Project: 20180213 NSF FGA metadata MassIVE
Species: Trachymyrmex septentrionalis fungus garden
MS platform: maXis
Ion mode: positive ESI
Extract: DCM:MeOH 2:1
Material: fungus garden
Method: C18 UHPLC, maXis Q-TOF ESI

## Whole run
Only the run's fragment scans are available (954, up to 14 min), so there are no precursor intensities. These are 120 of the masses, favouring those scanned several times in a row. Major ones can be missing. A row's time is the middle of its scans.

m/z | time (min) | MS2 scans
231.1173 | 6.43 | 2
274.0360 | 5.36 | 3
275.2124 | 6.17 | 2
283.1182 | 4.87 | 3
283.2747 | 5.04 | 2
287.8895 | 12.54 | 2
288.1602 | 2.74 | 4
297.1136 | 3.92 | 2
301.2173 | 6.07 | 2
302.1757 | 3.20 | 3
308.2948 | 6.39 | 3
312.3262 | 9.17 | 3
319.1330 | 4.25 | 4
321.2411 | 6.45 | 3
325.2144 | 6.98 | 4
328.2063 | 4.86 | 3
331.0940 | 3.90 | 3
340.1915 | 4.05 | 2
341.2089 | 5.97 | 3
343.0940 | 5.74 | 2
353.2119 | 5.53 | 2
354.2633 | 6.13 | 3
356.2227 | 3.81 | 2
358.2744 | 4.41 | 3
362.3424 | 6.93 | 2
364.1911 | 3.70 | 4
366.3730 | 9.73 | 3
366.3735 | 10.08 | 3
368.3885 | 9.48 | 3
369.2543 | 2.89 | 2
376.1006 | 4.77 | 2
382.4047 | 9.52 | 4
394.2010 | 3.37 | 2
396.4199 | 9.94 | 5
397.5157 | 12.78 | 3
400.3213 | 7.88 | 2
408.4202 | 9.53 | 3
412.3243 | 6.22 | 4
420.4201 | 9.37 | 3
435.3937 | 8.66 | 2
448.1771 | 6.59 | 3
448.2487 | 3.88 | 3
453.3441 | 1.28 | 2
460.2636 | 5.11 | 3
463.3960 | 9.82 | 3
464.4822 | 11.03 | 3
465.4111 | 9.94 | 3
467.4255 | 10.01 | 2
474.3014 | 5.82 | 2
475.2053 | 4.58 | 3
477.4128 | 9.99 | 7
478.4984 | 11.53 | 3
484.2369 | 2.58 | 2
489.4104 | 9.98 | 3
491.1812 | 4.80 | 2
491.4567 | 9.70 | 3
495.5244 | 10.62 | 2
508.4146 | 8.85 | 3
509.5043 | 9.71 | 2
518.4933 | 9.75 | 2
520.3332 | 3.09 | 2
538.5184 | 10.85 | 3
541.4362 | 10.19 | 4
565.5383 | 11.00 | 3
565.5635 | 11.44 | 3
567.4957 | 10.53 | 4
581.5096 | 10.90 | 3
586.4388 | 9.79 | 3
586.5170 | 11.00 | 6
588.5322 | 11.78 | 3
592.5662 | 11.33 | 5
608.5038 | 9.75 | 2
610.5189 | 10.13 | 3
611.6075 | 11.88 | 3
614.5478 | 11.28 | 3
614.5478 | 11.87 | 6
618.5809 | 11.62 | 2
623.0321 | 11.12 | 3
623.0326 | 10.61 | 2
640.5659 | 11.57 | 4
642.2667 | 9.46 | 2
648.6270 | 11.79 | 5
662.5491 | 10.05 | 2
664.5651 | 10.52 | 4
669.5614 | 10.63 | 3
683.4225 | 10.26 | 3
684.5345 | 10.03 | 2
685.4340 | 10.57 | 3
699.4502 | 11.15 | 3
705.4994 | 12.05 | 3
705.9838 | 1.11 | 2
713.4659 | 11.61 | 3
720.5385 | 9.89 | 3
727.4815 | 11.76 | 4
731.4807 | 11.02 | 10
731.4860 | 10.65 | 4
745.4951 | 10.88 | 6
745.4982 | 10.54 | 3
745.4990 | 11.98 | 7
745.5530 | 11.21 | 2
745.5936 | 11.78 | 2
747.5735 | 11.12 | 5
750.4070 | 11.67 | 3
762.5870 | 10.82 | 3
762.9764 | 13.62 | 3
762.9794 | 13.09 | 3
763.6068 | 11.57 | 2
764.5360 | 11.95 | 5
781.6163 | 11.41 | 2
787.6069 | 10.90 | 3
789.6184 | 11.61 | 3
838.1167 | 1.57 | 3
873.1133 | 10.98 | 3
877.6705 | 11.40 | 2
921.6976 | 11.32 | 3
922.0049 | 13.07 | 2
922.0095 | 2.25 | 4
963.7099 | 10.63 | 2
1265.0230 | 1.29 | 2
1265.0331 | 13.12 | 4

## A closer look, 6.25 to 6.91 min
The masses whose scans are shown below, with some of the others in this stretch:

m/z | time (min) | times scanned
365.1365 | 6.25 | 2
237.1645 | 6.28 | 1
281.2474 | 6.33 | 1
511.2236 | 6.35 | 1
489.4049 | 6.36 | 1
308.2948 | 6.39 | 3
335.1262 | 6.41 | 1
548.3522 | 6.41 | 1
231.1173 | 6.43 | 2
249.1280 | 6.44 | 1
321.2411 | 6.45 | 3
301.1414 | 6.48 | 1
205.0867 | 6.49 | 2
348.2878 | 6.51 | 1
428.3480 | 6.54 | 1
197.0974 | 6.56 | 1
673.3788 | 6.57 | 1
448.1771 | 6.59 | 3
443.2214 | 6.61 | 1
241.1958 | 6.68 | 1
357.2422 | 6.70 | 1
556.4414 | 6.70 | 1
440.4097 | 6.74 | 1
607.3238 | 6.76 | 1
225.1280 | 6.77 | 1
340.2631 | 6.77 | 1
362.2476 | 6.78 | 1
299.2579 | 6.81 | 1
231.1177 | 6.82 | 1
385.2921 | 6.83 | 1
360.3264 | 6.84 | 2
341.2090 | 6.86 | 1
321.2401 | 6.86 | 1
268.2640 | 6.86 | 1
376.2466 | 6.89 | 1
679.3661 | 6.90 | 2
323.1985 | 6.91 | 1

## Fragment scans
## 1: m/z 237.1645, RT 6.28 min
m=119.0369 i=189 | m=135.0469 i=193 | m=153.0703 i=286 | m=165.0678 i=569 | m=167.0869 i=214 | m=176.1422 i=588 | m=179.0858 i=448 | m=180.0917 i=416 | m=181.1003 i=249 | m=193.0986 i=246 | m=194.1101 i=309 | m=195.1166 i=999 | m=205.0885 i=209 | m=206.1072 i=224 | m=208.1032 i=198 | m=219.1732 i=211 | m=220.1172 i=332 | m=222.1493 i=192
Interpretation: Neutral losses: C3H6 to 195.1166. No formula scored well. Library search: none.

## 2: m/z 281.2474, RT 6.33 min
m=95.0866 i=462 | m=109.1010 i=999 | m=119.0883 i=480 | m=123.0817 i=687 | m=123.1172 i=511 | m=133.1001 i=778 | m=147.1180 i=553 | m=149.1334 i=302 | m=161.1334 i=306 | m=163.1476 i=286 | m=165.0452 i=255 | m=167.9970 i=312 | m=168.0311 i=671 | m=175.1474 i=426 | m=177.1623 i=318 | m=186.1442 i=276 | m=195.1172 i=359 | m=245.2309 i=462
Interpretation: The ion is C18H33O2+. Some main peaks are unassigned, so the spectrum may be mixed.

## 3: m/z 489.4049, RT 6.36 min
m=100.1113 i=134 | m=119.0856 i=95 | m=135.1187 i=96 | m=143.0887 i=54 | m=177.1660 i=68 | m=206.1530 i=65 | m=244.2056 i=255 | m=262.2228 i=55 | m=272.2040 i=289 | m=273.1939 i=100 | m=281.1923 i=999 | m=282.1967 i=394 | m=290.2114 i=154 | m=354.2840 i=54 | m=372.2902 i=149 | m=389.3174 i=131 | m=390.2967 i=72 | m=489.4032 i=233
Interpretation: Low-mass fragments fit 119.0856 C9H11+, 100.1113 C6H14N+. No formula scored well. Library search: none.

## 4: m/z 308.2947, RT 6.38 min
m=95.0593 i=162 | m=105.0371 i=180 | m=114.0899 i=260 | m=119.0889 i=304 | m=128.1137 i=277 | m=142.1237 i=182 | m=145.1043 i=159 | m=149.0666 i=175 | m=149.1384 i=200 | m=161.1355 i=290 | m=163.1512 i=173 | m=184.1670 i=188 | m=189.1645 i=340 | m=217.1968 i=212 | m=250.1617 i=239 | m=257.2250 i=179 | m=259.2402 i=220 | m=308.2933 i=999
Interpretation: The ion is C20H38NO+. This scan alone may not settle the call. Some main peaks are unassigned, so the spectrum may be mixed.

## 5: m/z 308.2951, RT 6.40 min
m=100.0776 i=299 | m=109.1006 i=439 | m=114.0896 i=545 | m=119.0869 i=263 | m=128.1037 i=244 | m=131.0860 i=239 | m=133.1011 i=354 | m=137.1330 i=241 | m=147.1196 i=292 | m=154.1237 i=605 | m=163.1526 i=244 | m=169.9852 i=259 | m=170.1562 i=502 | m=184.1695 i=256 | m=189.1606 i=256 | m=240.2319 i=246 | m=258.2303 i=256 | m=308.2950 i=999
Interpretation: The ion is C20H38NO+. This scan alone may not settle the call.

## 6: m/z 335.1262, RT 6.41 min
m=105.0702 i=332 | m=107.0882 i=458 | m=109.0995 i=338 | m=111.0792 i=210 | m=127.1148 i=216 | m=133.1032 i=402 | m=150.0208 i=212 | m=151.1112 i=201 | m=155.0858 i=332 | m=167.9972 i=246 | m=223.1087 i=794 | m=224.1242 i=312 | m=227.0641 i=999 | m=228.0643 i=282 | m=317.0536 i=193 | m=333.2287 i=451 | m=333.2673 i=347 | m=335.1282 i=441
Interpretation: Low-mass fragments fit 155.0858 C12H11+, 105.0702 C8H9+. No formula scored well. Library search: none.

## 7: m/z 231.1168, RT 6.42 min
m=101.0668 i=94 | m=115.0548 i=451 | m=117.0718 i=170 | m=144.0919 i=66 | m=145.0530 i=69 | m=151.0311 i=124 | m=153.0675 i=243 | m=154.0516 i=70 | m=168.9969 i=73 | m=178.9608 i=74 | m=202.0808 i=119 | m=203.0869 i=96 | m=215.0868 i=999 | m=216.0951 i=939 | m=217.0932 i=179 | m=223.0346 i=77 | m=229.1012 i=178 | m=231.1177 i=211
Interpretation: Best ion formula, uncertain: C18H15+. This spectrum alone may not be enough to confirm it.

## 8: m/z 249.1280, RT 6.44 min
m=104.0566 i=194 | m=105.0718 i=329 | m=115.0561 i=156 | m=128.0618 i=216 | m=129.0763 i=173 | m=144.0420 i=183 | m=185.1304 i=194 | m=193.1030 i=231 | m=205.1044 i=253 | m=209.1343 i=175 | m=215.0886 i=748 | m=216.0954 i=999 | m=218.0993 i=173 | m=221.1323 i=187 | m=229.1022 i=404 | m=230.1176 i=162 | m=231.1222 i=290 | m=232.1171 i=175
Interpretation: Neutral losses: CO to 221.1323. No formula scored well. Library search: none.

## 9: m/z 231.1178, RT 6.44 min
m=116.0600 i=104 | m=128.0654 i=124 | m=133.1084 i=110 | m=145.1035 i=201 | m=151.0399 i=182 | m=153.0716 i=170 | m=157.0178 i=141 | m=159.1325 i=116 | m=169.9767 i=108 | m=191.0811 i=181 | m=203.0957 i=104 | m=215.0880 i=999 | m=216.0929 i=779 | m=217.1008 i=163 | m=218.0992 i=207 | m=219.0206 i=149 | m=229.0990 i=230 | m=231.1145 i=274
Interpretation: Best ion formula, uncertain: C18H15+. This spectrum alone may not be enough to confirm it. Some main peaks are unassigned, so the spectrum may be mixed.

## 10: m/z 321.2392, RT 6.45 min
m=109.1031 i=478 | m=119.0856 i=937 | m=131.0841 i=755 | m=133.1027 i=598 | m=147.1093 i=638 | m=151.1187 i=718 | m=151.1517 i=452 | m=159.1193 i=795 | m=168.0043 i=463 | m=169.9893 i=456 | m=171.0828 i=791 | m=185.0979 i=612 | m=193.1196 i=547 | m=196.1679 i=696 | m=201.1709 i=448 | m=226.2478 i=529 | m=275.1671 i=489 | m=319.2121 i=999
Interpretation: Best ion formula, uncertain: C20H33O3+. This scan alone may not settle the call. Some main peaks are unassigned, so the spectrum may be mixed.

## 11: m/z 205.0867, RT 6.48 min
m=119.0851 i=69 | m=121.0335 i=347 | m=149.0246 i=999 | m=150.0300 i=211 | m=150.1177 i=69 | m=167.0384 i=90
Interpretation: Best ion formula, uncertain: C12H13O3+. This scan alone may not settle the call.

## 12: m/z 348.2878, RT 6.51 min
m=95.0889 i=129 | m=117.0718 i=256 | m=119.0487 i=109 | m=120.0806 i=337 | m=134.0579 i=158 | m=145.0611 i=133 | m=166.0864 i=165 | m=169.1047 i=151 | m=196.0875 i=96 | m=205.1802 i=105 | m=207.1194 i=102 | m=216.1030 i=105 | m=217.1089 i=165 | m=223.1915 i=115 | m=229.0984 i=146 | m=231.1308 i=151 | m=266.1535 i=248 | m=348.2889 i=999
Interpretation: Best ion formula, uncertain: C22H38NO2+. Some main peaks are unassigned, so the spectrum may be mixed.

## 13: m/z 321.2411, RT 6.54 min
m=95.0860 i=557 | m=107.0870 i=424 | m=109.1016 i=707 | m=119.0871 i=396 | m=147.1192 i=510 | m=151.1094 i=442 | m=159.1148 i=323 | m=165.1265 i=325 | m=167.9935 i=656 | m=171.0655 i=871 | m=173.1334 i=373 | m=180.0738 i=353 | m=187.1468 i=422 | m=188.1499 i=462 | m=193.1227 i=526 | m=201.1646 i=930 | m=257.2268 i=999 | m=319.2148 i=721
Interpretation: Ion C20H33O3+, likely [M+H]+ of C20H32O3; structure open. Some main peaks are unassigned, so the spectrum may be mixed.

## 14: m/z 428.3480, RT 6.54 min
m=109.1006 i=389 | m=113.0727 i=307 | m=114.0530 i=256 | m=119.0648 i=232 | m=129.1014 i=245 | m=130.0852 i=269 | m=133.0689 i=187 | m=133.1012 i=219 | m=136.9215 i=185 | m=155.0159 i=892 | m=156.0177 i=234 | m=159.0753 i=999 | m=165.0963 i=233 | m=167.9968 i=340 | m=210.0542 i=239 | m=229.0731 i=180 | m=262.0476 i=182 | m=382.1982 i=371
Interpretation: Low-mass fragments fit 133.1012 C10H13+. No formula scored well. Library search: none.

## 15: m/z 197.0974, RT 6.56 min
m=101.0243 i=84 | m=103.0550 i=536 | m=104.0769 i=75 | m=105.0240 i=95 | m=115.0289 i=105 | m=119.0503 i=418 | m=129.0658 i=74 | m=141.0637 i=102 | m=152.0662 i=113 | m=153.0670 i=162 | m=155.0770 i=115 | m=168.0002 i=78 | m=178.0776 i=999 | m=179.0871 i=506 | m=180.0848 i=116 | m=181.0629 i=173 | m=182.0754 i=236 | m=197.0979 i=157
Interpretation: Best ion formula, uncertain: C14H13O+. This scan alone may not settle the call.

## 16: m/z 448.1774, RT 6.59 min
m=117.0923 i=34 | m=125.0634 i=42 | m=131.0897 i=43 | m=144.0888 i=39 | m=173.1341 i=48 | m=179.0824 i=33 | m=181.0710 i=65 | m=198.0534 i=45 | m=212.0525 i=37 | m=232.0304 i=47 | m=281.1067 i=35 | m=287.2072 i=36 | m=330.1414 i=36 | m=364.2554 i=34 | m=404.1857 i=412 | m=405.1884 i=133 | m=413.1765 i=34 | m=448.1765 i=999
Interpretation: Neutral losses: CO2 to 404.1857. No formula scored well. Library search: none.

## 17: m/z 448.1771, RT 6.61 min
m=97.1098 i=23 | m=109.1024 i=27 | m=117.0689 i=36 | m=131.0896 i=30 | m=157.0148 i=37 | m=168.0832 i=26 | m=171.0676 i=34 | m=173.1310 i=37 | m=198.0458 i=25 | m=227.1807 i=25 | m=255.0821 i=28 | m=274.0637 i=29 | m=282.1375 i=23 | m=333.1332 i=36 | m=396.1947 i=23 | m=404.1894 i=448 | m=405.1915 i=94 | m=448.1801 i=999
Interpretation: Neutral losses: CO2 to 404.1894. Tentative formulas, best first: C23H30NO6S+ 0.16. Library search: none.

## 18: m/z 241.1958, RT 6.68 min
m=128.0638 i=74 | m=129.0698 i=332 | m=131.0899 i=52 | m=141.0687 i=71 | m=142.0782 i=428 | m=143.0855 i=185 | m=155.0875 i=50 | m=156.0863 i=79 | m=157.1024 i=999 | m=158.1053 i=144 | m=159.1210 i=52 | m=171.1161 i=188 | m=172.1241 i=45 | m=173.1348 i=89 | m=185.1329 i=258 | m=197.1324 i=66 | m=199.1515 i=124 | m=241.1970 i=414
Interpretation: Best ion formula, uncertain: C18H25+. This scan alone may not settle the call.
Peak assignments: m/z 129.0698 C10H9+; m/z 141.0687 C11H9+; m/z 143.0855 C11H11+ (loss of C7H14); m/z 171.1161 C13H15+ (loss of C5H10); m/z 185.1329 C14H17+ (loss of C4H8); m/z 197.1324 C15H17+ (loss of C3H8); m/z 241.1970 C18H25+ precursor

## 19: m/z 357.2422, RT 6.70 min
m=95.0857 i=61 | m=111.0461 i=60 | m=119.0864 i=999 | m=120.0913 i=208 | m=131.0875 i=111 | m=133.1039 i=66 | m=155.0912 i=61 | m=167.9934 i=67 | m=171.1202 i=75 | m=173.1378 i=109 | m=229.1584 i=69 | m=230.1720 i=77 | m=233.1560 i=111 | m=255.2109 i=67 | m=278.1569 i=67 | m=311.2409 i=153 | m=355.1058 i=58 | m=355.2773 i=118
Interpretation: Best ion formula, uncertain: C23H33O3+.
Peak assignments: m/z 95.0857 C7H11+; m/z 119.0864 C9H11+; m/z 229.1584 C16H21O+; m/z 255.2109 C19H27+

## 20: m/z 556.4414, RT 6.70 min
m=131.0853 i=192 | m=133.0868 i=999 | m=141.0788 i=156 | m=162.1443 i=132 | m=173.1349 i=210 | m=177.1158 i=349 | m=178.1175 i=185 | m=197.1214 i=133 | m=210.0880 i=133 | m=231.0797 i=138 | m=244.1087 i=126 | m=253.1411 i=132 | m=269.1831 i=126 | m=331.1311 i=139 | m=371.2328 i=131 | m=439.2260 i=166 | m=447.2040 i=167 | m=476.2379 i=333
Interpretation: Best ion formula, uncertain: C28H62NO9+. Some main peaks are unassigned, so the spectrum may be mixed.

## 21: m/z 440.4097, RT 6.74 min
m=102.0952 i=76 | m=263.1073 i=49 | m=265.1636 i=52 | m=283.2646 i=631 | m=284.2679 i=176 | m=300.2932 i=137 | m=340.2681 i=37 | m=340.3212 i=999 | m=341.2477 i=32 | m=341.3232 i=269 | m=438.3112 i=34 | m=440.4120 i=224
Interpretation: Ion C27H54NO3+, likely [M+H]+ of C27H53NO3; structure open. This scan alone may not settle the call.
Chance of each structure for C27H53NO3 [M+H]+: CCCCCCCCCCCCCCCC(=O)OCCN1C(C)(C)CC(O)CC1(C)C (in silico) (0.15); other (0.85)
Peak assignments: m/z 283.2646 C18H35O2+; m/z 340.3212 C21H42NO2+; m/z 440.4120 C27H54NO3+ precursor

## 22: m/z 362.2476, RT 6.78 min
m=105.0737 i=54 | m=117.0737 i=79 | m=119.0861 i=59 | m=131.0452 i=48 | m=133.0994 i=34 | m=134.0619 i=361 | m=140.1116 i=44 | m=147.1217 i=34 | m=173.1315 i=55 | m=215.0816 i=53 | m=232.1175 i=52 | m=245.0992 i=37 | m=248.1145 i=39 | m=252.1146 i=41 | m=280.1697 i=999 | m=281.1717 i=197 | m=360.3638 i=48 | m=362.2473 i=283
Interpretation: The ion is C23H33NNaO+. Another ion of the same compound would help confirm this.

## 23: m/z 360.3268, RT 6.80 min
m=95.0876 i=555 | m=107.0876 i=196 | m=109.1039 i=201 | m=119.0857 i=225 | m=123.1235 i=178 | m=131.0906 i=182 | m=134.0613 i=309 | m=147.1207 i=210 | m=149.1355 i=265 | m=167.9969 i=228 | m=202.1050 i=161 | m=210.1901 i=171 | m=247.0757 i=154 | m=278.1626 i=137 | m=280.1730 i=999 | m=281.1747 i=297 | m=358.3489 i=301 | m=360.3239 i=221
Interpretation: Low-mass fragments fit 119.0857 C9H11+. No formula scored well. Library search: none.

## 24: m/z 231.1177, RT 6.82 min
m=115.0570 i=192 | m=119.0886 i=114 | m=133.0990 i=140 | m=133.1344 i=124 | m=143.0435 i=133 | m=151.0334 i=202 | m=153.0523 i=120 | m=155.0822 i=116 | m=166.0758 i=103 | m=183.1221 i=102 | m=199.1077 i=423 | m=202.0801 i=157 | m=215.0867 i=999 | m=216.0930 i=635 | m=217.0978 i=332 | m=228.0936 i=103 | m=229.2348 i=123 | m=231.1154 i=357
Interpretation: The ion is C18H15+. This scan alone may not settle the call. Some main peaks are unassigned, so the spectrum may be mixed.

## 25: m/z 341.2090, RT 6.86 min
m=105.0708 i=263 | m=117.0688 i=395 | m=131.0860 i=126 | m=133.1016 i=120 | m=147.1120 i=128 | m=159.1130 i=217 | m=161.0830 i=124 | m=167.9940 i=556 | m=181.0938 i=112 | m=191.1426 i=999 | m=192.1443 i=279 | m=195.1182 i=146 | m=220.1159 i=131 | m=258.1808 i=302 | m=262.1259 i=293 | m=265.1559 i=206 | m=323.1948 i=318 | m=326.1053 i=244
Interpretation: Best ion formula, uncertain: C22H29O3+.

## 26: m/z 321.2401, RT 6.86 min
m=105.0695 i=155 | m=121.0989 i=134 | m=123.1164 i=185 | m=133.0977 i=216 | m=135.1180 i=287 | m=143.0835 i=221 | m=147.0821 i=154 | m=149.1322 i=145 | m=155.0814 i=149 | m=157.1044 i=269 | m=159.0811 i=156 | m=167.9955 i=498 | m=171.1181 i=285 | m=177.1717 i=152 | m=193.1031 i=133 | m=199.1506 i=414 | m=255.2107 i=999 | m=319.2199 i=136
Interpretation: Best ion formula, uncertain: C18H34NaO3+. Another ion of the same compound would help confirm this.

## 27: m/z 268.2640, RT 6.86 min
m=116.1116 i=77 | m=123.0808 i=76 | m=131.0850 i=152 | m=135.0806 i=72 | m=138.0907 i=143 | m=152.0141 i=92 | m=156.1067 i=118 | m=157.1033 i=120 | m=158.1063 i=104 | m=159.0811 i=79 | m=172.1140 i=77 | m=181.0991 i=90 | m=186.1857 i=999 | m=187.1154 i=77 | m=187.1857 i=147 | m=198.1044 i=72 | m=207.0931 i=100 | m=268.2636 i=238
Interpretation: Tentative formulas, best first: C17H34NO+ 0.29. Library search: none.

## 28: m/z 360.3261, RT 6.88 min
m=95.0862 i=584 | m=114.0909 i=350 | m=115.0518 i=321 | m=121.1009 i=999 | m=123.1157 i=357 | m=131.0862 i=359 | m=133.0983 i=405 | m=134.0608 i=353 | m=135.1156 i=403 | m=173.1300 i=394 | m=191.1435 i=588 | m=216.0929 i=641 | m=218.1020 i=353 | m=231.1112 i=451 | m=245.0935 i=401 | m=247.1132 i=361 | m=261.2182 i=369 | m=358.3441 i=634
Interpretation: Best ion formula, uncertain: C24H42NO+. Some main peaks are unassigned, so the spectrum may be mixed.

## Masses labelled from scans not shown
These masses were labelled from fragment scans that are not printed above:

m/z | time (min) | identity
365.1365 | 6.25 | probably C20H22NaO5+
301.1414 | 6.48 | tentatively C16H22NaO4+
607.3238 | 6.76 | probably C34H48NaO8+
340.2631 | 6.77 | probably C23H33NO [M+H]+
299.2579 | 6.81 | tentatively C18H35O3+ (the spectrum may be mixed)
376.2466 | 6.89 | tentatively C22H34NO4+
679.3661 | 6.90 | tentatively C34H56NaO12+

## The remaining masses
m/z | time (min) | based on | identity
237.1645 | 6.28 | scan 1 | unlabelled
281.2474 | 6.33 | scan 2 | probably C18H33O2+ (the spectrum may be mixed)
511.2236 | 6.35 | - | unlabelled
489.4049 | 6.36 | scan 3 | unlabelled
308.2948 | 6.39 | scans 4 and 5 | probably C20H38NO+ (the spectrum may be mixed)
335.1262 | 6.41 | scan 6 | unlabelled
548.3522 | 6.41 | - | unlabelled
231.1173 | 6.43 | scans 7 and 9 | tentatively C18H15+
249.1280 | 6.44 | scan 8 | unlabelled
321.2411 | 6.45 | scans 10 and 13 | probably C20H32O3 [M+H]+ (the spectrum may be mixed)
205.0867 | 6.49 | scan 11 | tentatively C12H13O3+
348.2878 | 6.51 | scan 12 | tentatively C22H38NO2+ (the spectrum may be mixed)
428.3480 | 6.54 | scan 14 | unlabelled
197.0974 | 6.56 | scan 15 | tentatively C14H13O+
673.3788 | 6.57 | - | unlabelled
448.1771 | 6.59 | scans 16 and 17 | unlabelled
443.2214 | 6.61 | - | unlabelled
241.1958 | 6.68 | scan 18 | tentatively C18H25+
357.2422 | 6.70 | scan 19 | tentatively C23H33O3+
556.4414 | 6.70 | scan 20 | tentatively C28H62NO9+ (the spectrum may be mixed)
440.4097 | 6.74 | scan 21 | probably C27H53NO3 [M+H]+
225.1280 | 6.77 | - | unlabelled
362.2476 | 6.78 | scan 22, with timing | probably [M+Na]+ of the molecule that gives 340.2631 (C23H33NO)
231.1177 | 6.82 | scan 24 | probably C18H15+ (the spectrum may be mixed)
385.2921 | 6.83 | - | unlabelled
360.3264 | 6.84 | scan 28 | tentatively C24H42NO+ (the spectrum may be mixed)
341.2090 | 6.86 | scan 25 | tentatively C22H29O3+
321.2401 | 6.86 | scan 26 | tentatively C18H34NaO3+
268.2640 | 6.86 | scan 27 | unlabelled
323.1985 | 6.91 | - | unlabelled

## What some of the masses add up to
- At 6.77 min, 2 masses probably come from one molecule, C23H33NO: 340.2631 [M+H]+ and 362.2476 [M+Na]+.